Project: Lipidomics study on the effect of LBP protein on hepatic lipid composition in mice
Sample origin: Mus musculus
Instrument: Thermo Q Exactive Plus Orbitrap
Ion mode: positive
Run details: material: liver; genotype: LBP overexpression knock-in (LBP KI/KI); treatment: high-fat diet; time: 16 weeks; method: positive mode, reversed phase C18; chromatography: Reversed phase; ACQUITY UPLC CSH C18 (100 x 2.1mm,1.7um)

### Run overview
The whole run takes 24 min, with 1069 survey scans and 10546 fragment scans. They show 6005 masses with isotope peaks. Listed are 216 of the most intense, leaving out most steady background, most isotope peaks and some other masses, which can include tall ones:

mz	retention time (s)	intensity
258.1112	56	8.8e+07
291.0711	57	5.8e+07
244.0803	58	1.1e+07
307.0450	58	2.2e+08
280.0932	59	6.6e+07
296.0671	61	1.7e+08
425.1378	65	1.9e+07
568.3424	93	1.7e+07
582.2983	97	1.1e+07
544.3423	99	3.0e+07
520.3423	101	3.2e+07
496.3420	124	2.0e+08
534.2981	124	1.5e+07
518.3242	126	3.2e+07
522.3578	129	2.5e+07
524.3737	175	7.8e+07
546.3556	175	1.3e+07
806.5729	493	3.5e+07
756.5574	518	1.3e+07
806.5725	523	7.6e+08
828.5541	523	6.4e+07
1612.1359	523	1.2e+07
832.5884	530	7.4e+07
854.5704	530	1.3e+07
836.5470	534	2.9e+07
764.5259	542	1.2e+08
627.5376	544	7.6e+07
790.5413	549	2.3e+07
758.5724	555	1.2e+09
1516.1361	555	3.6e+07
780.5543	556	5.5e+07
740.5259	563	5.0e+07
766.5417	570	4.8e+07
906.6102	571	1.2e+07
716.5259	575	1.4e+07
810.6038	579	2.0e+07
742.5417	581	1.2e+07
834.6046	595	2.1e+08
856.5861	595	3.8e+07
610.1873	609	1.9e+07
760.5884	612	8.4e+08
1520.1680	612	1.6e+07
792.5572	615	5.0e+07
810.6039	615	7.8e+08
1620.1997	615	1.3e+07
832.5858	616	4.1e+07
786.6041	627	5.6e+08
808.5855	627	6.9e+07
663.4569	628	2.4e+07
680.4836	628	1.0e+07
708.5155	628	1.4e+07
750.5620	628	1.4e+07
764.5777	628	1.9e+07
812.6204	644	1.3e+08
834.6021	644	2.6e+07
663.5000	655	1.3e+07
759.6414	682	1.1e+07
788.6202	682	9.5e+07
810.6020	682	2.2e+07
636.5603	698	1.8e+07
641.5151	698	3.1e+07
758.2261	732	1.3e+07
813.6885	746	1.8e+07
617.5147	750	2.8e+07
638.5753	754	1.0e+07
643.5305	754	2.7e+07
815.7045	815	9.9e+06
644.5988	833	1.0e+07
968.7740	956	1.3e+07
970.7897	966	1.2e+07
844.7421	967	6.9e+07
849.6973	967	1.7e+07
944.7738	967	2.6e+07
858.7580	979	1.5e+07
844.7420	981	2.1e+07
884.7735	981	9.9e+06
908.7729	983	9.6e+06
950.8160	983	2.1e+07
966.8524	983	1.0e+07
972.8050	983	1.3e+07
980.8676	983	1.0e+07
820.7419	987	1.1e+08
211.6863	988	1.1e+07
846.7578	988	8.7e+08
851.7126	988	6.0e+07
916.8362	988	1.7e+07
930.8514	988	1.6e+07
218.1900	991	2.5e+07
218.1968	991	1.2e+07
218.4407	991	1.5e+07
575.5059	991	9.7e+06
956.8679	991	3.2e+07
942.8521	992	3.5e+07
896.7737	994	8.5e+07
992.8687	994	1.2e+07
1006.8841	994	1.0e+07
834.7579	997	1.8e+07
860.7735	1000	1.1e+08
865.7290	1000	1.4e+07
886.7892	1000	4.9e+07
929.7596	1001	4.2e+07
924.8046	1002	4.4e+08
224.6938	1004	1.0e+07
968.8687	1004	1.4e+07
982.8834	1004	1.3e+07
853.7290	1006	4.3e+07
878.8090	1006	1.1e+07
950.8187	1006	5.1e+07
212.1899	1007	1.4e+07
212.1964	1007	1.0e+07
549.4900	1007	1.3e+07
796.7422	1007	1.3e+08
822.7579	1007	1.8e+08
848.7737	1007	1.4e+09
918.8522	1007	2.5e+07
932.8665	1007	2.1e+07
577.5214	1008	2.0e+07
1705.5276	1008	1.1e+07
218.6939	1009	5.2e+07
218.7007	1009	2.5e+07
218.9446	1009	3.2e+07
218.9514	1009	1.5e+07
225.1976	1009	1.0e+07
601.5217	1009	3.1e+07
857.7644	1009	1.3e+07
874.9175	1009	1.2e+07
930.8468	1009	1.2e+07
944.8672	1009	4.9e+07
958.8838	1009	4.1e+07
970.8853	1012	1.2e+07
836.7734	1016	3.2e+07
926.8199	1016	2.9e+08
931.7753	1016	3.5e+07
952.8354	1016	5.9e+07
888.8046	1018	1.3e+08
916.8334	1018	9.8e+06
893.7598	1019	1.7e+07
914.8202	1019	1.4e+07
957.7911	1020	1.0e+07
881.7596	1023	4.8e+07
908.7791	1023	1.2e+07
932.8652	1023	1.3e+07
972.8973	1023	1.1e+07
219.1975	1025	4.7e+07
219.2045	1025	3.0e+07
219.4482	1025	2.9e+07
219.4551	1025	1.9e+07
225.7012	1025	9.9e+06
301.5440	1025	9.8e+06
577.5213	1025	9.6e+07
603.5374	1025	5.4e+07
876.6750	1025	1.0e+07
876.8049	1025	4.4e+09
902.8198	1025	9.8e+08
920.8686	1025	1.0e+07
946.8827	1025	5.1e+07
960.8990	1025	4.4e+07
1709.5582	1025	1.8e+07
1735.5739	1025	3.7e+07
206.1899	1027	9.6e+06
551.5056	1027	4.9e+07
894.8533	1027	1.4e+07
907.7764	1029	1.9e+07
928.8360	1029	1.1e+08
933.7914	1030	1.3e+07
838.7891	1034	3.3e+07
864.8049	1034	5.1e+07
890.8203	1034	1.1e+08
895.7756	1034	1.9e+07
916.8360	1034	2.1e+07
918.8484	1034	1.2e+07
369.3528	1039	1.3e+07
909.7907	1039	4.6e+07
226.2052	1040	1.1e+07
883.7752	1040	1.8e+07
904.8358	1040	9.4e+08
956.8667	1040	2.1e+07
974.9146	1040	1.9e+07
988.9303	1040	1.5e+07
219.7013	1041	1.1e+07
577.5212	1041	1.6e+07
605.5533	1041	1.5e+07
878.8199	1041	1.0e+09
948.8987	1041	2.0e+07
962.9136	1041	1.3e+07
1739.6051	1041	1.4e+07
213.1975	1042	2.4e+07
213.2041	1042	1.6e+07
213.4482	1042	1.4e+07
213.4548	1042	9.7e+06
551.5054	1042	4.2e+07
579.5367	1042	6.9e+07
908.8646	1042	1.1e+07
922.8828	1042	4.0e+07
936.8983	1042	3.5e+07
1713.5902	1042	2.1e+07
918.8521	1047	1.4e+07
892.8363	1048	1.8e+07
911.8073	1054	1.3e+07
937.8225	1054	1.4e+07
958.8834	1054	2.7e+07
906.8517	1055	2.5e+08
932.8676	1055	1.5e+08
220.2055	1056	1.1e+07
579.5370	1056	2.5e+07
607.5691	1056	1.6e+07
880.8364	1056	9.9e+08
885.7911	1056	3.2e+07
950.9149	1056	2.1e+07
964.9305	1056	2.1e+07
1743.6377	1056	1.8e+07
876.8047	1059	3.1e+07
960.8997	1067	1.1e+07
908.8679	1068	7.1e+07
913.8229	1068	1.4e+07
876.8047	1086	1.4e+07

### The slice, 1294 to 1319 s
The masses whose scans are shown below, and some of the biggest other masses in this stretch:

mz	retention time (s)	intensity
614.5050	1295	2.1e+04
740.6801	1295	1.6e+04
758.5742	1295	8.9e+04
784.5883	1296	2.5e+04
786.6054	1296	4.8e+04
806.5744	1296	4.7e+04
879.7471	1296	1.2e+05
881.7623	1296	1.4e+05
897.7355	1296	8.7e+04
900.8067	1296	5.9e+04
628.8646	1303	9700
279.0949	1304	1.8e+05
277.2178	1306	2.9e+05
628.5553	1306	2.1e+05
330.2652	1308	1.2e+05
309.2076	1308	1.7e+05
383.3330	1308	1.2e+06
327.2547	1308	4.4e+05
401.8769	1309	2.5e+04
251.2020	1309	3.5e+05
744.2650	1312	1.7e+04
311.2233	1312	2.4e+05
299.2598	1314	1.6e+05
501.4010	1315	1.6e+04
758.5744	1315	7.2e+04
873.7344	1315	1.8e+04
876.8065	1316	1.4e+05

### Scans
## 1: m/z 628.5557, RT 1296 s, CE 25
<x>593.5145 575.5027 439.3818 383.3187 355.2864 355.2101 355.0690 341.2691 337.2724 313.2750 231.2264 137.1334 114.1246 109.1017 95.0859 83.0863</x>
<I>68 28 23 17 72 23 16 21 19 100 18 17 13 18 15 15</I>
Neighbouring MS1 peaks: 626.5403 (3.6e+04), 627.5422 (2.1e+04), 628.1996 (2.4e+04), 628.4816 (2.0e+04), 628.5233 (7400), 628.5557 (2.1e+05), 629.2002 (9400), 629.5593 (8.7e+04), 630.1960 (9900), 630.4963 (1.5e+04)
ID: Lipid: TG 34:0 (C37H70O6, [M+NH4]+).
Fragment ions: 439.3818 C27H51O4+; 383.3187 C23H43O4+; 355.2864 C21H39O4+; 137.1334 C10H17+; 109.1017 C8H13+; 95.0859 C7H11+; 83.0863 C6H11+

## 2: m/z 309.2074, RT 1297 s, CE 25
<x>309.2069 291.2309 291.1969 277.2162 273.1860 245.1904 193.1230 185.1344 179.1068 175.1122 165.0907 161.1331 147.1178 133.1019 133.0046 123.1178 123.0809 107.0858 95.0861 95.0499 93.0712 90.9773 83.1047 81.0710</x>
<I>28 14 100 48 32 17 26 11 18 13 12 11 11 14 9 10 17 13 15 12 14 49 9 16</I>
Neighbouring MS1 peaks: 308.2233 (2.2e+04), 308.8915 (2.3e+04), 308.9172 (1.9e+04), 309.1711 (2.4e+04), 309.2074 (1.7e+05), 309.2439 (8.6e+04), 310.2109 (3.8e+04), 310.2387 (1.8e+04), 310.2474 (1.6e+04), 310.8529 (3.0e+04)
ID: Ion formula C18H29O4+; adduct and structure open.
Fragment ions: 309.2069 precursor; 291.1969 C18H27O3+; 193.1230 C12H17O2+; 175.1122 C12H15O+; 161.1331 C12H17+; 147.1178 C11H15+; 133.1019 C10H13+; 123.1178 C9H15+; 123.0809 C8H11O+; 107.0858 C8H11+; 95.0861 C7H11+; 95.0499 C6H7O+; 93.0712 C7H9+; 81.0710 C6H9+

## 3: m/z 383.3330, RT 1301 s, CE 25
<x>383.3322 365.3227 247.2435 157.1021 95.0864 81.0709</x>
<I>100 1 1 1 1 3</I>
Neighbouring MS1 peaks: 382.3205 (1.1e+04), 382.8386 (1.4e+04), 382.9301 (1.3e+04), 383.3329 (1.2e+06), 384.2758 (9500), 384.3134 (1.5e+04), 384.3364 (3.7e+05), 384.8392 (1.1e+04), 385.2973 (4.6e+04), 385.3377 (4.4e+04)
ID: Ion formula C27H43O+; adduct and structure open. Likely class: Steroids and steroid derivatives.
Fragment ions: 383.3322 precursor; 365.3227 C27H41+; 247.2435 C18H31+; 157.1021 C12H13+; 95.0864 C7H11+; 81.0709 C6H9+

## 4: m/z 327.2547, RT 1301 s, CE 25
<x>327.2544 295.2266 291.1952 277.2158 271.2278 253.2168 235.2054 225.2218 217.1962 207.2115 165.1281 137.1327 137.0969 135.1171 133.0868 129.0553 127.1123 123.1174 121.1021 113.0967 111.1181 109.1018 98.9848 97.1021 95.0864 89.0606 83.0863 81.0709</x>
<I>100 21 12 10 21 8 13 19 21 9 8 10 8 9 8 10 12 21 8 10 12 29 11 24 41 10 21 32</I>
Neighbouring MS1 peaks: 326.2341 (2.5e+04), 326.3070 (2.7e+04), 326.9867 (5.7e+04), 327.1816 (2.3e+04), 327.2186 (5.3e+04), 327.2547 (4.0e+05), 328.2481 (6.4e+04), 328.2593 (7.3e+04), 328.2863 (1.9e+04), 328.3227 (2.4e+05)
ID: Ion formula C19H35O4+; adduct and structure open.
Fragment ions: 327.2544 precursor; 217.1962 C16H25+; 207.2115 C15H27+; 165.1281 C11H17O+; 137.1327 C10H17+; 137.0969 C9H13O+; 135.1171 C10H15+; 129.0553 C6H9O3+; 127.1123 C8H15O+; 123.1174 C9H15+; 121.1021 C9H13+; 113.0967 C7H13O+; 111.1181 C8H15+; 109.1018 C8H13+; 97.1021 C7H13+; 95.0864 C7H11+; 83.0863 C6H11+; 81.0709 C6H9+

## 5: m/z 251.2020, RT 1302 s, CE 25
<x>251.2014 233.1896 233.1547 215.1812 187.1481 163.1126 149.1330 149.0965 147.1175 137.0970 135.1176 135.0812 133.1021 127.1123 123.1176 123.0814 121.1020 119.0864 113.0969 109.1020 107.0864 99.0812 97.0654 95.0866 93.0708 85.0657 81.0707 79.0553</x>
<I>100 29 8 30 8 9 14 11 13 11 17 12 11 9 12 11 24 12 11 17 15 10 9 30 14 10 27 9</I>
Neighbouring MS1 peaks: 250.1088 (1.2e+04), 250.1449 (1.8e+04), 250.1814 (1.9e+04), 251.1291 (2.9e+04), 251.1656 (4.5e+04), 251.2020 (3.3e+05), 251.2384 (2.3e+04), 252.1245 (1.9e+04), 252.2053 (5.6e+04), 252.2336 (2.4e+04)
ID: Ion formula C16H27O2+; adduct and structure open.
Fragment ions: 251.2014 precursor; 215.1812 C16H23+; 163.1126 C11H15O+; 149.1330 C11H17+; 149.0965 C10H13O+; 147.1175 C11H15+; 137.0970 C9H13O+; 135.1176 C10H15+; 135.0812 C9H11O+; 133.1021 C10H13+; 127.1123 C8H15O+; 123.1176 C9H15+; 123.0814 C8H11O+; 121.1020 C9H13+; 119.0864 C9H11+; 113.0969 C7H13O+; 109.1020 C8H13+; 107.0864 C8H11+; 99.0812 C6H11O+; 97.0654 C6H9O+; 95.0866 C7H11+; 93.0708 C7H9+; 85.0657 C5H9O+; 81.0707 C6H9+; 79.0553 C6H7+

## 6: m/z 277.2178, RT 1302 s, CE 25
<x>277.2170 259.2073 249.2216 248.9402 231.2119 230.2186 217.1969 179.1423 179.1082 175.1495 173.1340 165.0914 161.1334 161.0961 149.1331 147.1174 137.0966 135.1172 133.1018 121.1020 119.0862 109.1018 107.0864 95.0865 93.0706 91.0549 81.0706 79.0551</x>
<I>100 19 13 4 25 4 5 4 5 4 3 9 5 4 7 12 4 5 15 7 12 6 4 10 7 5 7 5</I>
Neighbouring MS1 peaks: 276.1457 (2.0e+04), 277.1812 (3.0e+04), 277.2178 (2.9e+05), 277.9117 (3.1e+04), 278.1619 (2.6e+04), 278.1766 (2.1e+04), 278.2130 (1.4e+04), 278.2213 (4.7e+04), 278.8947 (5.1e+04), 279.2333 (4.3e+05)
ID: Ion formula C18H29O2+; adduct and structure open.
Fragment ions: 277.2170 precursor; 259.2073 C18H27O+; 231.2119 C17H27+; 217.1969 C16H25+; 179.1082 C11H15O2+; 175.1495 C13H19+; 173.1340 C13H17+; 165.0914 C10H13O2+; 161.1334 C12H17+; 149.1331 C11H17+; 147.1174 C11H15+; 137.0966 C9H13O+; 135.1172 C10H15+; 133.1018 C10H13+; 121.1020 C9H13+; 119.0862 C9H11+; 109.1018 C8H13+; 107.0864 C8H11+; 95.0865 C7H11+; 93.0706 C7H9+; 91.0549 C7H7+; 81.0706 C6H9+; 79.0551 C6H7+

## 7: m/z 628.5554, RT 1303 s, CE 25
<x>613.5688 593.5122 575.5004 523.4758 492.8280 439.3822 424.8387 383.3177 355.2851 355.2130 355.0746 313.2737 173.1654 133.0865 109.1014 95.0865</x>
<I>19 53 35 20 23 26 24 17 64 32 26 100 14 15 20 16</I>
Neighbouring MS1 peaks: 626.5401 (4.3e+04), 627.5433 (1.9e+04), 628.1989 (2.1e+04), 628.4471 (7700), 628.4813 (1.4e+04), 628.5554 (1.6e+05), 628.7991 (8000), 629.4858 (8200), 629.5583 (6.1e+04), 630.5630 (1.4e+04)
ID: triacylglycerol; TG 34:0; C37H70O6; [M+NH4]+.
Fragment ions: 523.4758 C33H63O4+; 439.3822 C27H51O4+; 383.3177 C23H43O4+; 109.1014 C8H13+; 95.0865 C7H11+

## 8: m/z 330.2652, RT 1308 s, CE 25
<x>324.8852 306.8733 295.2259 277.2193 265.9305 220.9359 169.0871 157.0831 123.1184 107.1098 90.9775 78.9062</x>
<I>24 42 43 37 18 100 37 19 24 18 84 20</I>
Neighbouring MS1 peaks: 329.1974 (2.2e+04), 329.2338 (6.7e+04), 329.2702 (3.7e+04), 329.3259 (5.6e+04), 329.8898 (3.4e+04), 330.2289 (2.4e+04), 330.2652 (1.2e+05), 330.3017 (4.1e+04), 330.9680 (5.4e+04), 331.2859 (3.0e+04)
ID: Ion formula C18H36NO4+; adduct and structure open. A better scan would help confirm this. Some main peaks are unassigned, so the spectrum may be mixed. The spectrum may be mixed.

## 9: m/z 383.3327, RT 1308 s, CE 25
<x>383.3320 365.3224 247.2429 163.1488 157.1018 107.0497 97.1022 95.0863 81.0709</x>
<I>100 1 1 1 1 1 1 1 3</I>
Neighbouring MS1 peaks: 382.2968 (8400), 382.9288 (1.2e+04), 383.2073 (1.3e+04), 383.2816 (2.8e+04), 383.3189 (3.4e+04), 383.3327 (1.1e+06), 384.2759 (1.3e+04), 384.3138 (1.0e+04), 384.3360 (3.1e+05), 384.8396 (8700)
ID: Ion formula C27H43O+; adduct and structure open. Likely class: Steroids and steroid derivatives.
Fragment ions: 383.3320 precursor; 365.3224 C27H41+; 163.1488 C12H19+; 157.1018 C12H13+; 107.0497 C7H7O+; 97.1022 C7H13+; 95.0863 C7H11+; 81.0709 C6H9+

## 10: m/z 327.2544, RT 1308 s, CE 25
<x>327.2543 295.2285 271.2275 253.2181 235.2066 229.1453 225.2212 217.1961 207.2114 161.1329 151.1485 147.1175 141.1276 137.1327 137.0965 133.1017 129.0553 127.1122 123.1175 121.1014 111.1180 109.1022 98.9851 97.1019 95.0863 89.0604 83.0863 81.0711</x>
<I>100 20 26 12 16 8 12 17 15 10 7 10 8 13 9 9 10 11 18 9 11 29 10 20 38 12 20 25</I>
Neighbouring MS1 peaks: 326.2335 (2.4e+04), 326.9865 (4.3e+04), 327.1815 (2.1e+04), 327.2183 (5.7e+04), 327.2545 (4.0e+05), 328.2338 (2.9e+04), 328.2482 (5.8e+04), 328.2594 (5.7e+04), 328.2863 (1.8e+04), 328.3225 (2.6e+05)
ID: Ion formula C19H35O4+; adduct and structure open.
Fragment ions: 327.2543 precursor; 295.2285 C18H31O3+; 253.2181 C16H29O2+; 235.2066 C16H27O+; 229.1453 C12H21O4+; 217.1961 C16H25+; 161.1329 C12H17+; 151.1485 C11H19+; 147.1175 C11H15+; 141.1276 C9H17O+; 137.1327 C10H17+; 137.0965 C9H13O+; 133.1017 C10H13+; 129.0553 C6H9O3+; 127.1122 C8H15O+; 123.1175 C9H15+; 121.1014 C9H13+; 111.1180 C8H15+; 109.1022 C8H13+; 97.1019 C7H13+; 95.0863 C7H11+; 83.0863 C6H11+; 81.0711 C6H9+

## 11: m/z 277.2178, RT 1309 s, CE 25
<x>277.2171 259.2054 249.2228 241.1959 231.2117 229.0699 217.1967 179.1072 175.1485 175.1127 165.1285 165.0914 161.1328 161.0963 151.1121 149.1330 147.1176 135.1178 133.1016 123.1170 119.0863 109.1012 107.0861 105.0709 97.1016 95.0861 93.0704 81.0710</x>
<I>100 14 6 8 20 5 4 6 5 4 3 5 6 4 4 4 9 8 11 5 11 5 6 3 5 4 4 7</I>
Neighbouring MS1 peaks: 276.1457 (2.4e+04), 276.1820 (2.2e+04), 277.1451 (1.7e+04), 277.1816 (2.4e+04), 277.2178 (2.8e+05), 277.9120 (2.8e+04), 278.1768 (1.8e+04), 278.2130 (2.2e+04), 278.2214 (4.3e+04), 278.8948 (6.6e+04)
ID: Ion formula C18H29O2+; adduct and structure open.
Fragment ions: 277.2171 precursor; 249.2228 C17H29O+; 231.2117 C17H27+; 217.1967 C16H25+; 179.1072 C11H15O2+; 175.1127 C12H15O+; 165.1285 C11H17O+; 165.0914 C10H13O2+; 151.1121 C10H15O+; 149.1330 C11H17+; 147.1176 C11H15+; 135.1178 C10H15+; 133.1016 C10H13+; 123.1170 C9H15+; 119.0863 C9H11+; 109.1012 C8H13+; 107.0861 C8H11+; 105.0709 C8H9+; 97.1016 C7H13+; 95.0861 C7H11+; 93.0704 C7H9+; 81.0710 C6H9+

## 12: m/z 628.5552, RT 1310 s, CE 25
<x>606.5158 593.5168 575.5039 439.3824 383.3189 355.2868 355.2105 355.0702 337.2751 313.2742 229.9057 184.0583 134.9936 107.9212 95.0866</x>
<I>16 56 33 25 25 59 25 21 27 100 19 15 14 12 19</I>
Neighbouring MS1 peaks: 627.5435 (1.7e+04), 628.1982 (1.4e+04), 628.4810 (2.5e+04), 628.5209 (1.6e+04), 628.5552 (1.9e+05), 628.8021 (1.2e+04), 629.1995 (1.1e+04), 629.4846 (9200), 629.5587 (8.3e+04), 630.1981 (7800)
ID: [M+NH4]+ of TG 34:0, C37H70O6 (rule-based lipid annotation).
Fragment ions: 593.5168 C37H69O5+; 439.3824 C27H51O4+; 383.3189 C23H43O4+; 355.2868 C21H39O4+; 134.9936 C3H3O6+; 95.0866 C7H11+

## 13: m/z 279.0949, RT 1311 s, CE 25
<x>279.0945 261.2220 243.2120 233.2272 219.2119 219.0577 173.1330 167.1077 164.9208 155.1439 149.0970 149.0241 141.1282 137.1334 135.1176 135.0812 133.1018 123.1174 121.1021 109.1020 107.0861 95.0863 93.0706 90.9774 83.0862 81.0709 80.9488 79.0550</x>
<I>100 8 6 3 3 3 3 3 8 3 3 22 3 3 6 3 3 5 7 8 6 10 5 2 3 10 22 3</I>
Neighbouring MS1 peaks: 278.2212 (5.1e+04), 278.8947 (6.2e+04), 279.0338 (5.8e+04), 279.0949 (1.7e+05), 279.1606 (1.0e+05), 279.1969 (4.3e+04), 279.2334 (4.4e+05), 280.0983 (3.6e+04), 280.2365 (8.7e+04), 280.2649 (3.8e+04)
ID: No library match. Formula: undetermined. Small ions: 95.0863 C7H11+, 93.0706 C7H9+, 83.0862 C6H11+, 81.0709 C6H9+, 79.0550 C6H7+. The spectrum may be mixed.

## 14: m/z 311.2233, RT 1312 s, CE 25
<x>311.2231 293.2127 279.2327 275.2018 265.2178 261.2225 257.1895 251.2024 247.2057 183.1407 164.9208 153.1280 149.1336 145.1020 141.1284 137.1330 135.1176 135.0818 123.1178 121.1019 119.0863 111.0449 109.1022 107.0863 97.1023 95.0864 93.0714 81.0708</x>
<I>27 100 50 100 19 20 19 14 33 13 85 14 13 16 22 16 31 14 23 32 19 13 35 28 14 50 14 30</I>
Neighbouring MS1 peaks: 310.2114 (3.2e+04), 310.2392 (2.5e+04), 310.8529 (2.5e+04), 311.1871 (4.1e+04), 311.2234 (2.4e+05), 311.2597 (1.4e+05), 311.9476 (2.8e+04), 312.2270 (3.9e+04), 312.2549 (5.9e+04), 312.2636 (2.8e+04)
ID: Ion formula C18H31O4+; adduct and structure open.
Fragment ions: 311.2231 precursor; 293.2127 C18H29O3+; 275.2018 C18H27O2+; 265.2178 C17H29O2+; 251.2024 C16H27O2+; 153.1280 C10H17O+; 149.1336 C11H17+; 145.1020 C11H13+; 141.1284 C9H17O+; 137.1330 C10H17+; 135.1176 C10H15+; 135.0818 C9H11O+; 123.1178 C9H15+; 121.1019 C9H13+; 119.0863 C9H11+; 111.0449 C6H7O2+; 109.1022 C8H13+; 107.0863 C8H11+; 97.1023 C7H13+; 95.0864 C7H11+; 93.0714 C7H9+; 81.0708 C6H9+

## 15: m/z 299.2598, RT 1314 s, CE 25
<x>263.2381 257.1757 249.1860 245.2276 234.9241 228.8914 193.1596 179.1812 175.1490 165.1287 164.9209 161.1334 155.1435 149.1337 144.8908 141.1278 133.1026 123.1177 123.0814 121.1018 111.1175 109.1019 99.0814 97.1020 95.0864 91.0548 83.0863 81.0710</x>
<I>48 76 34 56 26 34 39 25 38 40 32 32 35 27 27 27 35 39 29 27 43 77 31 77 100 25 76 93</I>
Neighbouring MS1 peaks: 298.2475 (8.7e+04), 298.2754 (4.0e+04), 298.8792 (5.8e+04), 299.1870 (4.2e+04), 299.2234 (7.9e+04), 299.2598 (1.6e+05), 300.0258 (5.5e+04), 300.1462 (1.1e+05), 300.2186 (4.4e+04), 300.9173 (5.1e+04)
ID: Ion formula C18H35O3+; adduct and structure open.
Fragment ions: 263.2381 C18H31O+; 245.2276 C18H29+; 179.1812 C13H23+; 161.1334 C12H17+; 155.1435 C10H19O+; 149.1337 C11H17+; 141.1278 C9H17O+; 133.1026 C10H13+; 123.1177 C9H15+; 123.0814 C8H11O+; 121.1018 C9H13+; 111.1175 C8H15+; 109.1019 C8H13+; 99.0814 C6H11O+; 97.1020 C7H13+; 95.0864 C7H11+; 91.0548 C7H7+; 83.0863 C6H11+; 81.0710 C6H9+
Chance of each structure for C18H34O3 [M+H]+: FA 18:1+1O, CCCCCCCCC1OC1CCCCCCCC(=O)O, p=0.28; 12-Oxooctadecanoic acid, CCCCCCC(=O)CCCCCCCCCCC(=O)O, p=0.07; other, p=0.65

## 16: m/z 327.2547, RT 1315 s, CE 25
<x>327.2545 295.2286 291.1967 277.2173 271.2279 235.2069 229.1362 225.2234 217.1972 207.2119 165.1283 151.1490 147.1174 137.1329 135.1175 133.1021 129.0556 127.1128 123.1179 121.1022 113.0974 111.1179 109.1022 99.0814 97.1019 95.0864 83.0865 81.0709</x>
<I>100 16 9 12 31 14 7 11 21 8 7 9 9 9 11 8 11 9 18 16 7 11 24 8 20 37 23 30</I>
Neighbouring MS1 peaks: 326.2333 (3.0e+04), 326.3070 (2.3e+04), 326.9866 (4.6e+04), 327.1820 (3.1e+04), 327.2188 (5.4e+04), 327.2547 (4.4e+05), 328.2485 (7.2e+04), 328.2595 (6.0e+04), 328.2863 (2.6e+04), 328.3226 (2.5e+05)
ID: Ion formula C19H35O4+; adduct and structure open.
Fragment ions: 327.2545 precursor; 295.2286 C18H31O3+; 235.2069 C16H27O+; 225.2234 C15H29O+; 217.1972 C16H25+; 207.2119 C15H27+; 165.1283 C11H17O+; 151.1490 C11H19+; 147.1174 C11H15+; 137.1329 C10H17+; 135.1175 C10H15+; 133.1021 C10H13+; 129.0556 C6H9O3+; 127.1128 C8H15O+; 123.1179 C9H15+; 121.1022 C9H13+; 113.0974 C7H13O+; 111.1179 C8H15+; 109.1022 C8H13+; 99.0814 C6H11O+; 97.1019 C7H13+; 95.0864 C7H11+; 83.0865 C6H11+; 81.0709 C6H9+

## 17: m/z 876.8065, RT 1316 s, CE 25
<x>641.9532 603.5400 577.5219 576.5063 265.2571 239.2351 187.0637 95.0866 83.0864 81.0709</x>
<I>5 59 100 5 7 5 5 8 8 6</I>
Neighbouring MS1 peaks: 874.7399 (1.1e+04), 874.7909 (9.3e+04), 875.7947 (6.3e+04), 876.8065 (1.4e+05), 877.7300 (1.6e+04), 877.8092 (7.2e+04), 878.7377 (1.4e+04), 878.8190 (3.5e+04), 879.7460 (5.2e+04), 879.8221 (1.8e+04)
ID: triacylglycerol; TG 52:2; C55H102O6; [M+NH4]+.
Fragment ions: 603.5400 C39H71O4+; 577.5219 C37H69O4+; 95.0866 C7H11+; 83.0864 C6H11+; 81.0709 C6H9+

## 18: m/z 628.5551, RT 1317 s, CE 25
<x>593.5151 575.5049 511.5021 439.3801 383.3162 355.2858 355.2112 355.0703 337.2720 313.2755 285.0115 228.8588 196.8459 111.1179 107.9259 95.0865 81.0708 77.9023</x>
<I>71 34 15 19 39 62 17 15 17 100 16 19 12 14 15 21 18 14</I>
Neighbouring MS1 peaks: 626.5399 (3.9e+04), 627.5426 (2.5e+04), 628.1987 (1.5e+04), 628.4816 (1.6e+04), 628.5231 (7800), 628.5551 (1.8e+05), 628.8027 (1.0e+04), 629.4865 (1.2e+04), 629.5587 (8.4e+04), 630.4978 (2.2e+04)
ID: Lipid: TG 34:0 (C37H70O6, [M+NH4]+).
Fragment ions: 439.3801 C27H51O4+; 355.2858 C21H39O4+; 313.2755 C19H37O3+; 111.1179 C8H15+; 95.0865 C7H11+; 81.0708 C6H9+

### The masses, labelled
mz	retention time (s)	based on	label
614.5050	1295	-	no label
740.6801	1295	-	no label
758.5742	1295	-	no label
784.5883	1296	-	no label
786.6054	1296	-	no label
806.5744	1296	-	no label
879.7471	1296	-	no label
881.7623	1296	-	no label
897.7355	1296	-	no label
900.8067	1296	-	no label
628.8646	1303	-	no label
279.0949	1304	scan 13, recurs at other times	no label (perhaps background, or a peak's tail)
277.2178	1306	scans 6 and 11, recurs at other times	C18H29O2+ (perhaps background, or a peak's tail)
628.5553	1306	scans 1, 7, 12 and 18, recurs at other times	TG 34:0, C37H70O6 [M+NH4]+ (perhaps background, or a peak's tail)
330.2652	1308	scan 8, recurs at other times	probably C18H36NO4+ (the spectrum may be mixed) (perhaps background, or a peak's tail)
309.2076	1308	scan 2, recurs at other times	C18H29O4+ (perhaps background, or a peak's tail)
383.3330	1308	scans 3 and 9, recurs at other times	C27H43O+ (perhaps background, or a peak's tail)
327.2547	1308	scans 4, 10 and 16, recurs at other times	C19H35O4+ (perhaps background, or a peak's tail)
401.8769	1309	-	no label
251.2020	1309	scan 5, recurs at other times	C16H27O2+ (perhaps background, or a peak's tail)
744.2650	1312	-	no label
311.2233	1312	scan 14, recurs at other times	C18H31O4+ (perhaps background, or a peak's tail)
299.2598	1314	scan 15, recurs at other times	C18H35O3+ (perhaps background, or a peak's tail)
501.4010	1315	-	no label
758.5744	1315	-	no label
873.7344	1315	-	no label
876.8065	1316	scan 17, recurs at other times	TG 52:2, C55H102O6 [M+NH4]+ (perhaps background, or a peak's tail)